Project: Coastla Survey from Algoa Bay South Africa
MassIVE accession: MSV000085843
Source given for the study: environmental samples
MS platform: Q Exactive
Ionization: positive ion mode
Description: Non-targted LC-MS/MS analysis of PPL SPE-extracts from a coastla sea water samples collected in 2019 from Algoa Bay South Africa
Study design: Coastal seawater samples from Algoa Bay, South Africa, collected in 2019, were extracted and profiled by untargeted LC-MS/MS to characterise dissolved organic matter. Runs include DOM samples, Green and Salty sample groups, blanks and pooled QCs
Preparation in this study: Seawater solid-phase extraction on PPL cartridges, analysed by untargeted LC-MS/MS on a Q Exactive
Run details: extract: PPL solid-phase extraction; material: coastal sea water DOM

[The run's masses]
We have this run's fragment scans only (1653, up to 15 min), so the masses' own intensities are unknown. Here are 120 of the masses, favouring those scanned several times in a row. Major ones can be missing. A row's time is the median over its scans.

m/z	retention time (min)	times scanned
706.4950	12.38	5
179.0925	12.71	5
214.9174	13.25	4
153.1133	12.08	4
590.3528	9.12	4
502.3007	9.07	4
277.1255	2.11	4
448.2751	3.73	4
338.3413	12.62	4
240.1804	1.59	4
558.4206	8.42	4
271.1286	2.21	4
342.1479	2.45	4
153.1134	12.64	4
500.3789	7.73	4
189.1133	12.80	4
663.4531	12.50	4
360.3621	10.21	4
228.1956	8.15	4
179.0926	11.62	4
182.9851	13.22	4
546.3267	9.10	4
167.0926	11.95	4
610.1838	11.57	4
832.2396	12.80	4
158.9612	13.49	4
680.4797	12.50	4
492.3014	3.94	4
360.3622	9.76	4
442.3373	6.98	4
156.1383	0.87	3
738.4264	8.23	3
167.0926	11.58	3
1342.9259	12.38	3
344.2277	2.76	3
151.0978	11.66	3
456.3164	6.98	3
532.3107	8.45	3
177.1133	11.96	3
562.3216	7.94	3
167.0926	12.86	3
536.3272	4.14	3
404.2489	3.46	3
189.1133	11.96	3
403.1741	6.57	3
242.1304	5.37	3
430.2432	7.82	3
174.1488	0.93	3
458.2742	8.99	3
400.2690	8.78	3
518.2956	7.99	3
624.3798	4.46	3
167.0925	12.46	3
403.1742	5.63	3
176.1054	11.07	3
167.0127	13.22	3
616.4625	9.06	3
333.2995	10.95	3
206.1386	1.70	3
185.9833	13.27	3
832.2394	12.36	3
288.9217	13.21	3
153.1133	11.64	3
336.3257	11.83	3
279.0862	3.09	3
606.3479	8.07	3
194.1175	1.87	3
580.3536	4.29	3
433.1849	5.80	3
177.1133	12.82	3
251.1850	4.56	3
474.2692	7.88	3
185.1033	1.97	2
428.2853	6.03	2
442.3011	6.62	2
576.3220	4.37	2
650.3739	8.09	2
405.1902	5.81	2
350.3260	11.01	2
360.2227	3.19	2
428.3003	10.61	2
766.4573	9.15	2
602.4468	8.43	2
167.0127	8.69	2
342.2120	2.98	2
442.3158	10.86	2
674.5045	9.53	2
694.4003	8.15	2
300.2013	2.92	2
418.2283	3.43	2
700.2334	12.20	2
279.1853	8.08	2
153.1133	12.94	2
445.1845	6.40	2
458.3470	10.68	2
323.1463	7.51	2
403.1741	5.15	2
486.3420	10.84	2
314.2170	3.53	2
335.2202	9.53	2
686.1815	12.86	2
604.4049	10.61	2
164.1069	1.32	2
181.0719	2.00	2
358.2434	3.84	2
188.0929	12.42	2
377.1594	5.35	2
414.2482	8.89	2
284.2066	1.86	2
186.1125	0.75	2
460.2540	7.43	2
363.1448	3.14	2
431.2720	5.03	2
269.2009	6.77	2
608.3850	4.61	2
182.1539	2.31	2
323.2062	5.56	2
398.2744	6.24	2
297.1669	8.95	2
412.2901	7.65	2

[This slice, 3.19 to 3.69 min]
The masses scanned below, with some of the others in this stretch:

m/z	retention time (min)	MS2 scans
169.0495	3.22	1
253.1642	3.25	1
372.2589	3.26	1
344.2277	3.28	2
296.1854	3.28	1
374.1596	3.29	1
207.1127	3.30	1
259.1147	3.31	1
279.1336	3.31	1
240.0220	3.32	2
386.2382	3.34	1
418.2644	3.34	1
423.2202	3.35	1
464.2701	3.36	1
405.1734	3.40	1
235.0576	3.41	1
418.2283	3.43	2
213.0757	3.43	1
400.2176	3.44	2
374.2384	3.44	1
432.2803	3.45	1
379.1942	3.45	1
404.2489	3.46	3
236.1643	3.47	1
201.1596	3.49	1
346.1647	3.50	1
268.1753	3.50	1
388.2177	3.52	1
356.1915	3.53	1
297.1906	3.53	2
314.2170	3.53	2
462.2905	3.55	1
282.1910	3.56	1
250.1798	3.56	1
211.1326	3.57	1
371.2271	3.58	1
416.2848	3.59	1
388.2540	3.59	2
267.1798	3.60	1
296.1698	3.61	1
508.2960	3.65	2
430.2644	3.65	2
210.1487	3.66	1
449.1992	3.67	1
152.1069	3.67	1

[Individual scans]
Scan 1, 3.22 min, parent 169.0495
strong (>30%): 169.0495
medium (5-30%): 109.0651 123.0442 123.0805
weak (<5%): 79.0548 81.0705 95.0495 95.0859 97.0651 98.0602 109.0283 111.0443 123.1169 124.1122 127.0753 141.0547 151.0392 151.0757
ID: Ion C8H9O4+, likely [M+H]+ of C8H8O4; structure open. Confidence 0.93.
Peak formulas, by exact mass: 169.0495 precursor | 151.0392 C8H7O3+ (loss of H2O) | 141.0547 C7H9O3+ (loss of CO) | 123.0442 C7H7O2+ (loss of CH2O2) | 111.0443 C6H7O2+ (loss of C2H2O2) | 109.0283 C6H5O2+ (loss of C2H4O2) | 97.0651 C6H9O+ (loss of C2O3) | 95.0495 C6H7O+ (loss of C2H2O3) | 81.0705 C6H9+ (loss of C2O4) | 79.0548 C6H7+ (loss of C2H2O4)

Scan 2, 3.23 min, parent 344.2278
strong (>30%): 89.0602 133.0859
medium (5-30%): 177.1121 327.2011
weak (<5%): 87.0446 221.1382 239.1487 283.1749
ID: [M+NH4]+ of C14H30O8: heptaethylene glycol, OCCOCCOCCOCCOCCOCCOCCO. Confidence 0.96.
Structure candidates for C14H30O8 [M+NH4]+, most likely first: heptaethylene glycol, OCCOCCOCCOCCOCCOCCOCCO, p=96% | something else, p=4%
Peak formulas, by exact mass: 327.2011 C14H31O8+ (loss of NH3) | 177.1121 C8H17O4+ | 133.0859 C6H13O3+ | 89.0602 C4H9O2+

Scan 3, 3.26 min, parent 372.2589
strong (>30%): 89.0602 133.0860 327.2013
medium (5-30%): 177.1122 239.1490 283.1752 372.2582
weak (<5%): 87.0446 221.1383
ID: Ion C16H38NO8+, likely [M+NH4]+ of C16H34O8; structure open. Confidence 0.96. Likely class: Organooxygen compounds.
Structure candidates for C16H34O8 [M+NH4]+, most likely first: CCOCCOCCOCCOCCOCCOCCOCCO, p=20% | something else, p=80%
Peak formulas, by exact mass: 372.2582 precursor | 327.2013 C14H31O8+ (loss of C2H7N) | 283.1752 C12H27O7+ (loss of C4H11NO) | 239.1490 C10H23O6+ (loss of C6H15NO2) | 177.1122 C8H17O4+ | 133.0860 C6H13O3+ | 89.0602 C4H9O2+

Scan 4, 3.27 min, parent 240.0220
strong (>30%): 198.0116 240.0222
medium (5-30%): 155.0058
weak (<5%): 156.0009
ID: Ion formula probably C11H8ClFNO2+. Confidence 0.58.
Peak formulas, by exact mass: 240.0222 precursor | 198.0116 C9H6ClFNO+ (loss of C2H2O) | 155.0058 C8H5ClF+ (loss of C3H3NO2)

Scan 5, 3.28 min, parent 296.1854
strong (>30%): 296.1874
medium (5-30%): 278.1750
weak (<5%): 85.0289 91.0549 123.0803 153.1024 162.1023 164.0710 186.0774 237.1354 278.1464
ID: Composition C16H26NO4+; not identified further. Confidence 0.91.
Peak formulas, by exact mass: 296.1874 precursor | 278.1750 C16H24NO3+ (loss of H2O) | 186.0774 C8H12NO4+ (loss of C8H14) | 164.0710 C9H10NO2+ (loss of C7H16O2) | 123.0803 C8H11O+ (loss of C8H15NO3) | 91.0549 C7H7+ | 85.0289 C4H5O2+

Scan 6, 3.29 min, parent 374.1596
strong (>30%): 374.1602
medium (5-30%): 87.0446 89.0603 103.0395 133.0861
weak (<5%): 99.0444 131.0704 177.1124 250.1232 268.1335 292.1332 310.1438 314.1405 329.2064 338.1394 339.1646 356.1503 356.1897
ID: Ion C20H24NO6+, likely [M+H]+ of C20H23NO6; structure open. Confidence 0.92.
Structure candidates for C20H23NO6 [M+H]+, most likely first: CCCCC1OC(CC(=O)O)Cc2cc3c(c(O)c21)C(=O)C=C(NC)C3=O, p=15% | something else, p=85%
Peak formulas, by exact mass: 374.1602 precursor | 356.1503 C20H22NO5+ (loss of H2O) | 338.1394 C20H20NO4+ (loss of 2 H2O) | 310.1438 C19H20NO3+ (loss of CH2O2 + H2O) | 292.1332 C19H18NO2+ | 268.1335 C17H18NO2+ (loss of C3H6O4) | 250.1232 C17H16NO+ (loss of C3H8O5) | 177.1124 C8H17O4+ (loss of C12H7NO2) | 133.0861 C6H13O3+ | 131.0704 C6H11O3+ | 103.0395 C4H7O3+ | 99.0444 C5H7O2+ | 89.0603 C4H9O2+ | 87.0446 C4H7O2+

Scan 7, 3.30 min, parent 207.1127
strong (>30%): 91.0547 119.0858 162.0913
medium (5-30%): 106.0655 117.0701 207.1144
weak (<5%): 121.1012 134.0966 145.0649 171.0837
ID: Phenylethylmalonamide, C11H14N2O2, [M+H]+, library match (level 2). SMILES C(N)(=O)C(CC)(C(N)=O)c1ccccc1.
Peak formulas, by exact mass: 207.1144 precursor | 162.0913 C10H12NO+ (loss of CH3NO) | 145.0649 C10H9O+ (loss of CH6N2O) | 134.0966 C9H12N+ (loss of C2H3NO2) | 119.0858 C9H11+ (loss of C2H4N2O2) | 117.0701 C9H9+ (loss of C2H6N2O2) | 106.0655 C7H8N+ (loss of C4H7NO2) | 91.0547 C7H7+ (loss of C4H8N2O2)

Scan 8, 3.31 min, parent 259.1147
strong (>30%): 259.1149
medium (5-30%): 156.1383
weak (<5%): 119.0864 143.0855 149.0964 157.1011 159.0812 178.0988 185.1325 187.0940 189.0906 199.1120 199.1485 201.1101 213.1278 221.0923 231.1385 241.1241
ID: Ion formula probably C10H20NaO6+. A better scan would help confirm this.

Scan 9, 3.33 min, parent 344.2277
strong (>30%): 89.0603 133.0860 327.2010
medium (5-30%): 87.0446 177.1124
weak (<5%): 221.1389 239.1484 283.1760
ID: [M+NH4]+ of C14H30O8: heptaethylene glycol, OCCOCCOCCOCCOCCOCCOCCO. Confidence 0.96.
Structure candidates for C14H30O8 [M+NH4]+, most likely first: heptaethylene glycol, OCCOCCOCCOCCOCCOCCOCCO, p=96% | something else, p=4%
Peak formulas, by exact mass: 177.1124 C8H17O4+ | 133.0860 C6H13O3+ | 89.0603 C4H9O2+ | 87.0446 C4H7O2+

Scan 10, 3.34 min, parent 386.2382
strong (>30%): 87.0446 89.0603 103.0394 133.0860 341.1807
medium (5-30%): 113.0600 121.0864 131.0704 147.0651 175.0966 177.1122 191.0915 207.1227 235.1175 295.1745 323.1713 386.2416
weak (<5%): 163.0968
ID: Ion C16H36NO9+, likely [M+NH4]+ of C16H32O9; structure open. Confidence 0.97.
Structure candidates for C16H32O9 [M+NH4]+, most likely first: CCOC(=O)COCCOCCOCCOCCOCCOCCO, p=14% | something else, p=86%
Peak formulas, by exact mass: 386.2416 precursor | 341.1807 C14H29O9+ (loss of C2H7N) | 323.1713 C14H27O8+ | 207.1227 C9H19O5+ (loss of C7H17NO4) | 191.0915 C8H15O5+ | 177.1122 C8H17O4+ | 175.0966 C8H15O4+ | 163.0968 C7H15O4+ | 147.0651 C6H11O4+ | 133.0860 C6H13O3+ | 131.0704 C6H11O3+ | 121.0864 C5H13O3+ | 113.0600 C6H9O2+ | 103.0394 C4H7O3+ | 89.0603 C4H9O2+ | 87.0446 C4H7O2+

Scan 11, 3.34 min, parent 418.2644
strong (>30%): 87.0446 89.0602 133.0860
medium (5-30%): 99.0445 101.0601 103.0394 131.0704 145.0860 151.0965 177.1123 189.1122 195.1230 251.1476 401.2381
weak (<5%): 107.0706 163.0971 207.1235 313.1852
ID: Ion C17H40NO10+, likely [M+NH4]+ of C17H36O10; structure open. Confidence 0.99.
Structure candidates for C17H36O10 [M+NH4]+, most likely first: OCCOCCOCCOCCOCCOCC(O)COCCOCCO (in silico), p=8% | OCCOCCOCCOCCOCC(O)COCCOCCOCCO (in silico), p=7% | something else, p=85%
Peak formulas, by exact mass: 401.2381 C17H37O10+ (loss of NH3) | 207.1235 C9H19O5+ | 195.1230 C8H19O5+ | 189.1122 C9H17O4+ | 177.1123 C8H17O4+ | 151.0965 C6H15O4+ | 145.0860 C7H13O3+ | 133.0860 C6H13O3+ | 131.0704 C6H11O3+ | 103.0394 C4H7O3+ | 101.0601 C5H9O2+ | 99.0445 C5H7O2+ | 89.0602 C4H9O2+ | 87.0446 C4H7O2+

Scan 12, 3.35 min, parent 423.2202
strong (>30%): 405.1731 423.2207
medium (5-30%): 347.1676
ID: Elutes with scan 11, and together they fit one molecule, C17H36O10, as [M+NH4]+ there and [M+Na]+ here. That would make the ion C17H36NaO10+.

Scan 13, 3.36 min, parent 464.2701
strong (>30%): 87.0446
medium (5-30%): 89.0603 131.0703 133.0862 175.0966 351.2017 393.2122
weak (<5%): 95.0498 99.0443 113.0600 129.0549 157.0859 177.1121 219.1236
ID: Small ions: 133.0862 C6H13O3+, 131.0703 C6H11O3+, 89.0603 C4H9O2+, 87.0446 C4H7O2+. Commonly read as 89.0603 (polyethylene glycol unit), though other structures fit.

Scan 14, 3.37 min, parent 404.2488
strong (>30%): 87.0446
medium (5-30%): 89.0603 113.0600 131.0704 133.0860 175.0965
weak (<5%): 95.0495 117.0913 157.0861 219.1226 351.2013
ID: Composition C16H38NO10+; not identified further. Another ion of the same compound would help confirm this. Confidence 0.94.
Peak formulas, by exact mass: 175.0965 C8H15O4+ | 133.0860 C6H13O3+ | 131.0704 C6H11O3+ | 113.0600 C6H9O2+ | 89.0603 C4H9O2+ | 87.0446 C4H7O2+

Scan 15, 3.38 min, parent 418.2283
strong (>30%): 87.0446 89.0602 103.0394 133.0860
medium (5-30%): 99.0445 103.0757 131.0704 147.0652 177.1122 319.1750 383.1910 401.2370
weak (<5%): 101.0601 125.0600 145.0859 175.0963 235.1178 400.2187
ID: Ion formula probably C16H36NO11+. Another ion of the same compound would help confirm this. Confidence 0.82.
Peak formulas, by exact mass: 400.2187 C16H34NO10+ (loss of H2O) | 383.1910 C16H31O10+ (loss of H2O + NH3) | 319.1750 C15H27O7+ | 177.1122 C8H17O4+ | 175.0963 C8H15O4+ | 147.0652 C6H11O4+ | 145.0859 C7H13O3+ | 133.0860 C6H13O3+ | 131.0704 C6H11O3+ | 125.0600 C7H9O2+ | 103.0757 C5H11O2+ | 103.0394 C4H7O3+ | 99.0445 C5H7O2+ | 89.0602 C4H9O2+ | 87.0446 C4H7O2+

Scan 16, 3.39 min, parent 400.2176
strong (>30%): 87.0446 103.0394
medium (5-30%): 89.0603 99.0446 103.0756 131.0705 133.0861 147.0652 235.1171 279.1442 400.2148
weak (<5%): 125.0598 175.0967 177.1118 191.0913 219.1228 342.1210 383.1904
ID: Ion formula probably C16H34NO10+. Confidence 0.68.
Peak formulas, by exact mass: 400.2148 precursor | 279.1442 C12H23O7+ (loss of C4H11NO3) | 235.1171 C10H19O6+ (loss of C6H15NO4) | 191.0913 C8H15O5+ | 147.0652 C6H11O4+ | 133.0861 C6H13O3+ | 131.0705 C6H11O3+ | 103.0756 C5H11O2+ | 103.0394 C4H7O3+ | 99.0446 C5H7O2+ | 89.0603 C4H9O2+ | 87.0446 C4H7O2+

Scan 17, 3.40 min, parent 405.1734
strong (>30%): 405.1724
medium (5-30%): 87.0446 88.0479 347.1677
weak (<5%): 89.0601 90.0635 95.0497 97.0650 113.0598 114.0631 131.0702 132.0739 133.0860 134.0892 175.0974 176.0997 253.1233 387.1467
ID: Ion formula probably C16H30NaO10+. Another ion of the same compound would help confirm this. Confidence 0.72.
Peak formulas, by exact mass: 405.1724 precursor | 347.1677 C14H28NaO8+ (loss of C2H2O2) | 133.0860 C6H13O3+ | 131.0702 C6H11O3+ | 113.0598 C6H9O2+ | 89.0601 C4H9O2+ | 87.0446 C4H7O2+

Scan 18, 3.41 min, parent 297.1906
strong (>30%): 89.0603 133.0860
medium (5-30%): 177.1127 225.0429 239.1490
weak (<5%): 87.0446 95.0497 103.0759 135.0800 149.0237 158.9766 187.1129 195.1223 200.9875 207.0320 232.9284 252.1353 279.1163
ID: Ion C13H29O7+, likely [M+H]+ of C13H28O7; structure open. Confidence 0.95.
Peak formulas, by exact mass: 239.1490 C10H23O6+ (loss of C3H6O) | 195.1223 C8H19O5+ (loss of C5H10O2) | 177.1127 C8H17O4+ (loss of C5H12O3) | 133.0860 C6H13O3+ (loss of C7H16O4) | 103.0759 C5H11O2+ (loss of C8H18O5) | 89.0603 C4H9O2+ | 87.0446 C4H7O2+

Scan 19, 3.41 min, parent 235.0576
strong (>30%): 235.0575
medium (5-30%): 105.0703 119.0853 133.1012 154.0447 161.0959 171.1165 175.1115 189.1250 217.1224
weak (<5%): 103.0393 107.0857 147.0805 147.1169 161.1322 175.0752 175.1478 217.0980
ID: Composition C10H12NaO5+; not identified further. Another ion of the same compound would help confirm this.

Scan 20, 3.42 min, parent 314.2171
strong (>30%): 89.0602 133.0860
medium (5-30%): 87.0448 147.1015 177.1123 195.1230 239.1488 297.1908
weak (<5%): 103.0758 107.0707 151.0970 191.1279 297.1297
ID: Elutes with scan 18, and the two masses fit one molecule, C13H28O7, as [M+H]+ there and [M+NH4]+ here. The ion is then C13H32NO7+.
Peak formulas, by exact mass: 297.1908 C13H29O7+ (loss of NH3) | 239.1488 C10H23O6+ (loss of C3H9NO) | 195.1230 C8H19O5+ (loss of C5H13NO2) | 151.0970 C6H15O4+ (loss of C7H17NO3) | 147.1015 C7H15O3+ | 133.0860 C6H13O3+ | 89.0602 C4H9O2+ | 87.0448 C4H7O2+

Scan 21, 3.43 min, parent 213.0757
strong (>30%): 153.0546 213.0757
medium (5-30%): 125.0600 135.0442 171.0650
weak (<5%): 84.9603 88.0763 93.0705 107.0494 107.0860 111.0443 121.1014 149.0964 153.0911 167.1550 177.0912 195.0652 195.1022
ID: Ion C10H13O5+, likely [M+H]+ of C10H12O5; structure open. Confidence 0.94.
Structure candidates for C10H12O5 [M+H]+, most likely first: Asperlin, CC(=O)OC1C=CC(=O)OC1C1OC1C, p=24% | (5-oxo-4,10-dioxatricyclo[5.2.1.02,6]decan-8-yl) acetate, CC(=O)OC1CC2OC1C1C(=O)OCC21, p=4% | CC(=O)OC1CC2OC(=O)CC2C1C=O, p=3% | something else, p=69%
Peak formulas, by exact mass: 213.0757 precursor | 195.0652 C10H11O4+ (loss of H2O) | 171.0650 C8H11O4+ (loss of C2H2O) | 153.0546 C8H9O3+ (loss of C2H4O2) | 135.0442 C8H7O2+ (loss of C2H6O3) | 125.0600 C7H9O2+ (loss of C3H4O3) | 111.0443 C6H7O2+ (loss of C4H6O3) | 107.0860 C8H11+ (loss of C2H2O5)

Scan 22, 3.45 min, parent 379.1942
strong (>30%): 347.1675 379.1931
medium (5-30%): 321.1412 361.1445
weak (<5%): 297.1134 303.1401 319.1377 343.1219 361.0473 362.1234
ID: Ion formula probably C15H32NaO9+. Another ion of the same compound would help confirm this. Confidence 0.55.
Peak formulas, by exact mass: 379.1931 precursor | 347.1675 C14H28NaO8+ (loss of CH4O)

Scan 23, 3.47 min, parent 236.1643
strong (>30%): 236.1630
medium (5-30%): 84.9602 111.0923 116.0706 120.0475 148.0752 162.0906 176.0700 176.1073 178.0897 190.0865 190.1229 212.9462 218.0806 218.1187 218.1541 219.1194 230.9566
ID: Losses from the precursor: H2O to 218.1541, C2H6O to 190.1229. Small ions: 116.0706 C5H10NO2+.

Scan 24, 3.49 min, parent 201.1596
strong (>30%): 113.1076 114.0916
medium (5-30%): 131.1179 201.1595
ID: Ion C10H21N2O2+, likely [M+H]+ of C10H20N2O2; structure open. Confidence 0.98.
Peak formulas, by exact mass: 201.1595 precursor | 131.1179 C6H15N2O+ (loss of C4H6O) | 114.0916 C6H12NO+ (loss of C4H9NO) | 113.1076 C6H13N2+ (loss of C4H8O2)

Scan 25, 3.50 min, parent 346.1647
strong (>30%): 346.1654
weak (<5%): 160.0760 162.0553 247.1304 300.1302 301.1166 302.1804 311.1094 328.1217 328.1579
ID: Ion formula probably C19H24NO5+.

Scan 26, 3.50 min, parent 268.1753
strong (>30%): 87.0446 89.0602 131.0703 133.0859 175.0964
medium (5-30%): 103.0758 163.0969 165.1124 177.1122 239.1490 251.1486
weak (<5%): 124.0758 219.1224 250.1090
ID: Ion C11H26NO6+, likely [M+NH4]+ of C11H22O6; structure open. Confidence 0.95.
Structure candidates for C11H22O6 [M+NH4]+, most likely first: COCCOCCOCCOCCOCC=O, p=22% | methyl 3-[2-[2-(2-methoxyethoxy)ethoxy]ethoxy]propanoate, COCCOCCOCCOCCC(=O)OC, p=14% | something else, p=64%
Peak formulas, by exact mass: 251.1486 C11H23O6+ (loss of NH3) | 239.1490 C10H23O6+ (loss of CH3N) | 219.1224 C10H19O5+ | 177.1122 C8H17O4+ (loss of C3H9NO2) | 175.0964 C8H15O4+ | 165.1124 C7H17O4+ (loss of C4H9NO2) | 163.0969 C7H15O4+ (loss of C4H11NO2) | 133.0859 C6H13O3+ (loss of C5H13NO3) | 131.0703 C6H11O3+ | 103.0758 C5H11O2+ (loss of C6H15NO4) | 89.0602 C4H9O2+ (loss of C7H17NO4) | 87.0446 C4H7O2+

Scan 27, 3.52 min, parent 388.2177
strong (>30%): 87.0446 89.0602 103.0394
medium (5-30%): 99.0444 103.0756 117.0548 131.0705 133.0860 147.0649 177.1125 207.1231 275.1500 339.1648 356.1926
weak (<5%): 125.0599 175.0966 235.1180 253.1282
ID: Ion formula probably C15H34NO10+. Confidence 0.56.
Structure candidates for C15H30O10 [M+NH4]+, most likely first: O=C(O)OCCOCCOCCOCCOCCOCCOCCO, p=11% | something else, p=89%
Peak formulas, by exact mass: 356.1926 C14H30NO9+ (loss of CH4O) | 339.1648 C14H27O9+ | 275.1500 C13H23O6+ | 253.1282 C10H21O7+ (loss of C5H13NO3) | 207.1231 C9H19O5+ (loss of C6H15NO5) | 177.1125 C8H17O4+ | 175.0966 C8H15O4+ | 147.0649 C6H11O4+ | 133.0860 C6H13O3+ | 131.0705 C6H11O3+ | 125.0599 C7H9O2+ | 117.0548 C5H9O3+ | 103.0756 C5H11O2+ | 103.0394 C4H7O3+ | 99.0444 C5H7O2+ | 89.0602 C4H9O2+ | 87.0446 C4H7O2+

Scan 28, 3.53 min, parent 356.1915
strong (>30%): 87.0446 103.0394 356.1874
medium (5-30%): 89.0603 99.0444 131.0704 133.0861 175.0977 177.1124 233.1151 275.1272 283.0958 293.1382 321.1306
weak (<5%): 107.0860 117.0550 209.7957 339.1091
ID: Ion C14H30NO9+, likely [M+NH4]+ of C14H26O9; structure open. Confidence 0.92.
Structure candidates for C14H26O9 [M+NH4]+, most likely first: CCOC(=O)COCCOCCOCCOCCOCC(=O)O, p=12% | COC(=O)CCOCCOCCOCCOCCOCC(=O)O, p=6% | something else, p=82%
Peak formulas, by exact mass: 177.1124 C8H17O4+ (loss of C6H13NO5) | 175.0977 C8H15O4+ (loss of C6H15NO5) | 133.0861 C6H13O3+ | 131.0704 C6H11O3+ | 117.0550 C5H9O3+ | 107.0860 C8H11+ | 103.0394 C4H7O3+ | 99.0444 C5H7O2+ | 89.0603 C4H9O2+ | 87.0446 C4H7O2+

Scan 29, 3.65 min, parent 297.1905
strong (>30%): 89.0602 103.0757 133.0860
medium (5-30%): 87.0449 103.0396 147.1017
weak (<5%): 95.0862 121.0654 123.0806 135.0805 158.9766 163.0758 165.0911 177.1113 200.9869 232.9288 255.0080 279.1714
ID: Ion C13H29O7+, likely [M+H]+ of C13H28O7; structure open. Confidence 0.96.
Structure candidates for C13H28O7 [M+H]+, most likely first: hexaethylene glycol monomethyl ether, COCCOCCOCCOCCOCCOCCO, p=46% | something else, p=54%
Peak formulas, by exact mass: 147.1017 C7H15O3+ (loss of C6H14O4) | 133.0860 C6H13O3+ (loss of C7H16O4) | 121.0654 C8H9O+ | 103.0757 C5H11O2+ (loss of C8H18O5) | 103.0396 C4H7O3+ | 95.0862 C7H11+ | 89.0602 C4H9O2+ | 87.0449 C4H7O2+

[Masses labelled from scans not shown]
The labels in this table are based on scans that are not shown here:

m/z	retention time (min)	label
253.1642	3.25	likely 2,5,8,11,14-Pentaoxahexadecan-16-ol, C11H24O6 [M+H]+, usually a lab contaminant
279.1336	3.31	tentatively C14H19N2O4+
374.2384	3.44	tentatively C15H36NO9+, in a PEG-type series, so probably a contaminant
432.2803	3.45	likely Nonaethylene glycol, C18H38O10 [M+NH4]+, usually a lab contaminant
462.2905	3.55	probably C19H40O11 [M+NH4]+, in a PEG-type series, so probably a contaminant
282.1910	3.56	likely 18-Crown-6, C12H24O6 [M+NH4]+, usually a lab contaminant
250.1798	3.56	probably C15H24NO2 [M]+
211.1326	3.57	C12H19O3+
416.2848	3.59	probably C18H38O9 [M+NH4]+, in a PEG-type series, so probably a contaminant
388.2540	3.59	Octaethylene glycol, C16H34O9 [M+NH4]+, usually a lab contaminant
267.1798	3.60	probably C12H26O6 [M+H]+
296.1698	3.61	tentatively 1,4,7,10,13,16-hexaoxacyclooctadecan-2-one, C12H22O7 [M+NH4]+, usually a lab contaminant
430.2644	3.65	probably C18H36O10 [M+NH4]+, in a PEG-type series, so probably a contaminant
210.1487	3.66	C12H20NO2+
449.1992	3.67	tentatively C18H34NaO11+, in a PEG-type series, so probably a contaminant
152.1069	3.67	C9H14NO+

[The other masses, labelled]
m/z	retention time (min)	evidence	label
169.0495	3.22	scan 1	probably C8H8O4 [M+H]+
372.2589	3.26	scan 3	probably C16H34O8 [M+NH4]+, in a PEG-type series, so probably a contaminant
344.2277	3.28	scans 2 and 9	heptaethylene glycol, C14H30O8 [M+NH4]+, usually a lab contaminant
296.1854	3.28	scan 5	C16H26NO4+
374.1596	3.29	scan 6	probably C20H23NO6 [M+H]+
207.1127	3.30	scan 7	putatively Phenylethylmalonamide, C11H14N2O2 [M+H]+
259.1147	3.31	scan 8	tentatively C10H20NaO6+
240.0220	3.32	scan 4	tentatively C11H8ClFNO2+
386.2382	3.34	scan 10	probably C16H32O9 [M+NH4]+, in a PEG-type series, so probably a contaminant
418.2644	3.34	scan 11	probably C17H36O10 [M+NH4]+, in a PEG-type series, so probably a contaminant
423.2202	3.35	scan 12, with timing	probably [M+Na]+ of the molecule that gives 418.2644 (C17H36O10), in a PEG-type series, so probably a contaminant
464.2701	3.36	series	probably a PEG-type polymer or detergent, one of a series 44.026 Da apart in neutral mass
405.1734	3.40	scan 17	tentatively C16H30NaO10+, in a PEG-type series, so probably a contaminant
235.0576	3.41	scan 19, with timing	probably [M+Na]+ of the molecule that gives 213.0757 (C10H12O5)
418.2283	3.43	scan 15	tentatively C16H36NO11+
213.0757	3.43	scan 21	probably C10H12O5 [M+H]+
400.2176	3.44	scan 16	tentatively C16H34NO10+
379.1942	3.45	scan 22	tentatively C15H32NaO9+
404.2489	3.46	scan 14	probably C16H38NO10+, in a PEG-type series, so probably a contaminant
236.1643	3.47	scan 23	unassigned
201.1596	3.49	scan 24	probably C10H20N2O2 [M+H]+
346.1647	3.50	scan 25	tentatively C19H24NO5+
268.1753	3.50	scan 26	probably C11H22O6 [M+NH4]+
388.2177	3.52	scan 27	tentatively C15H34NO10+
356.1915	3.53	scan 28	probably C14H26O9 [M+NH4]+
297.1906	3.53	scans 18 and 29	probably C13H28O7 [M+H]+
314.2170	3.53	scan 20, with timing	probably [M+NH4]+ of the molecule that gives 297.1906 (C13H28O7)
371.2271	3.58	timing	probably [M+H]+ of the molecule that gives 388.2540 (Octaethylene glycol), usually a lab contaminant
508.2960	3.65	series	probably a PEG-type polymer or detergent, one of a series 44.026 Da apart in neutral mass

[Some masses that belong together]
- At 3.34 min, 2 masses probably come from one molecule, C17H36O10, in a PEG-type series, so probably a contaminant: 418.2644 [M+NH4]+ and 423.2202 [M+Na]+.
- At 3.43 min, 2 masses probably come from one molecule, C10H12O5: 213.0757 [M+H]+ and 235.0576 [M+Na]+.
- At 3.53 min, 2 masses probably come from one molecule, C13H28O7: 297.1906 [M+H]+ and 314.2170 [M+NH4]+.
- At 3.59 min, 2 masses probably come from one molecule, Octaethylene glycol (C16H34O9), usually a lab contaminant: 388.2540 [M+NH4]+ and 371.2271 [M+H]+.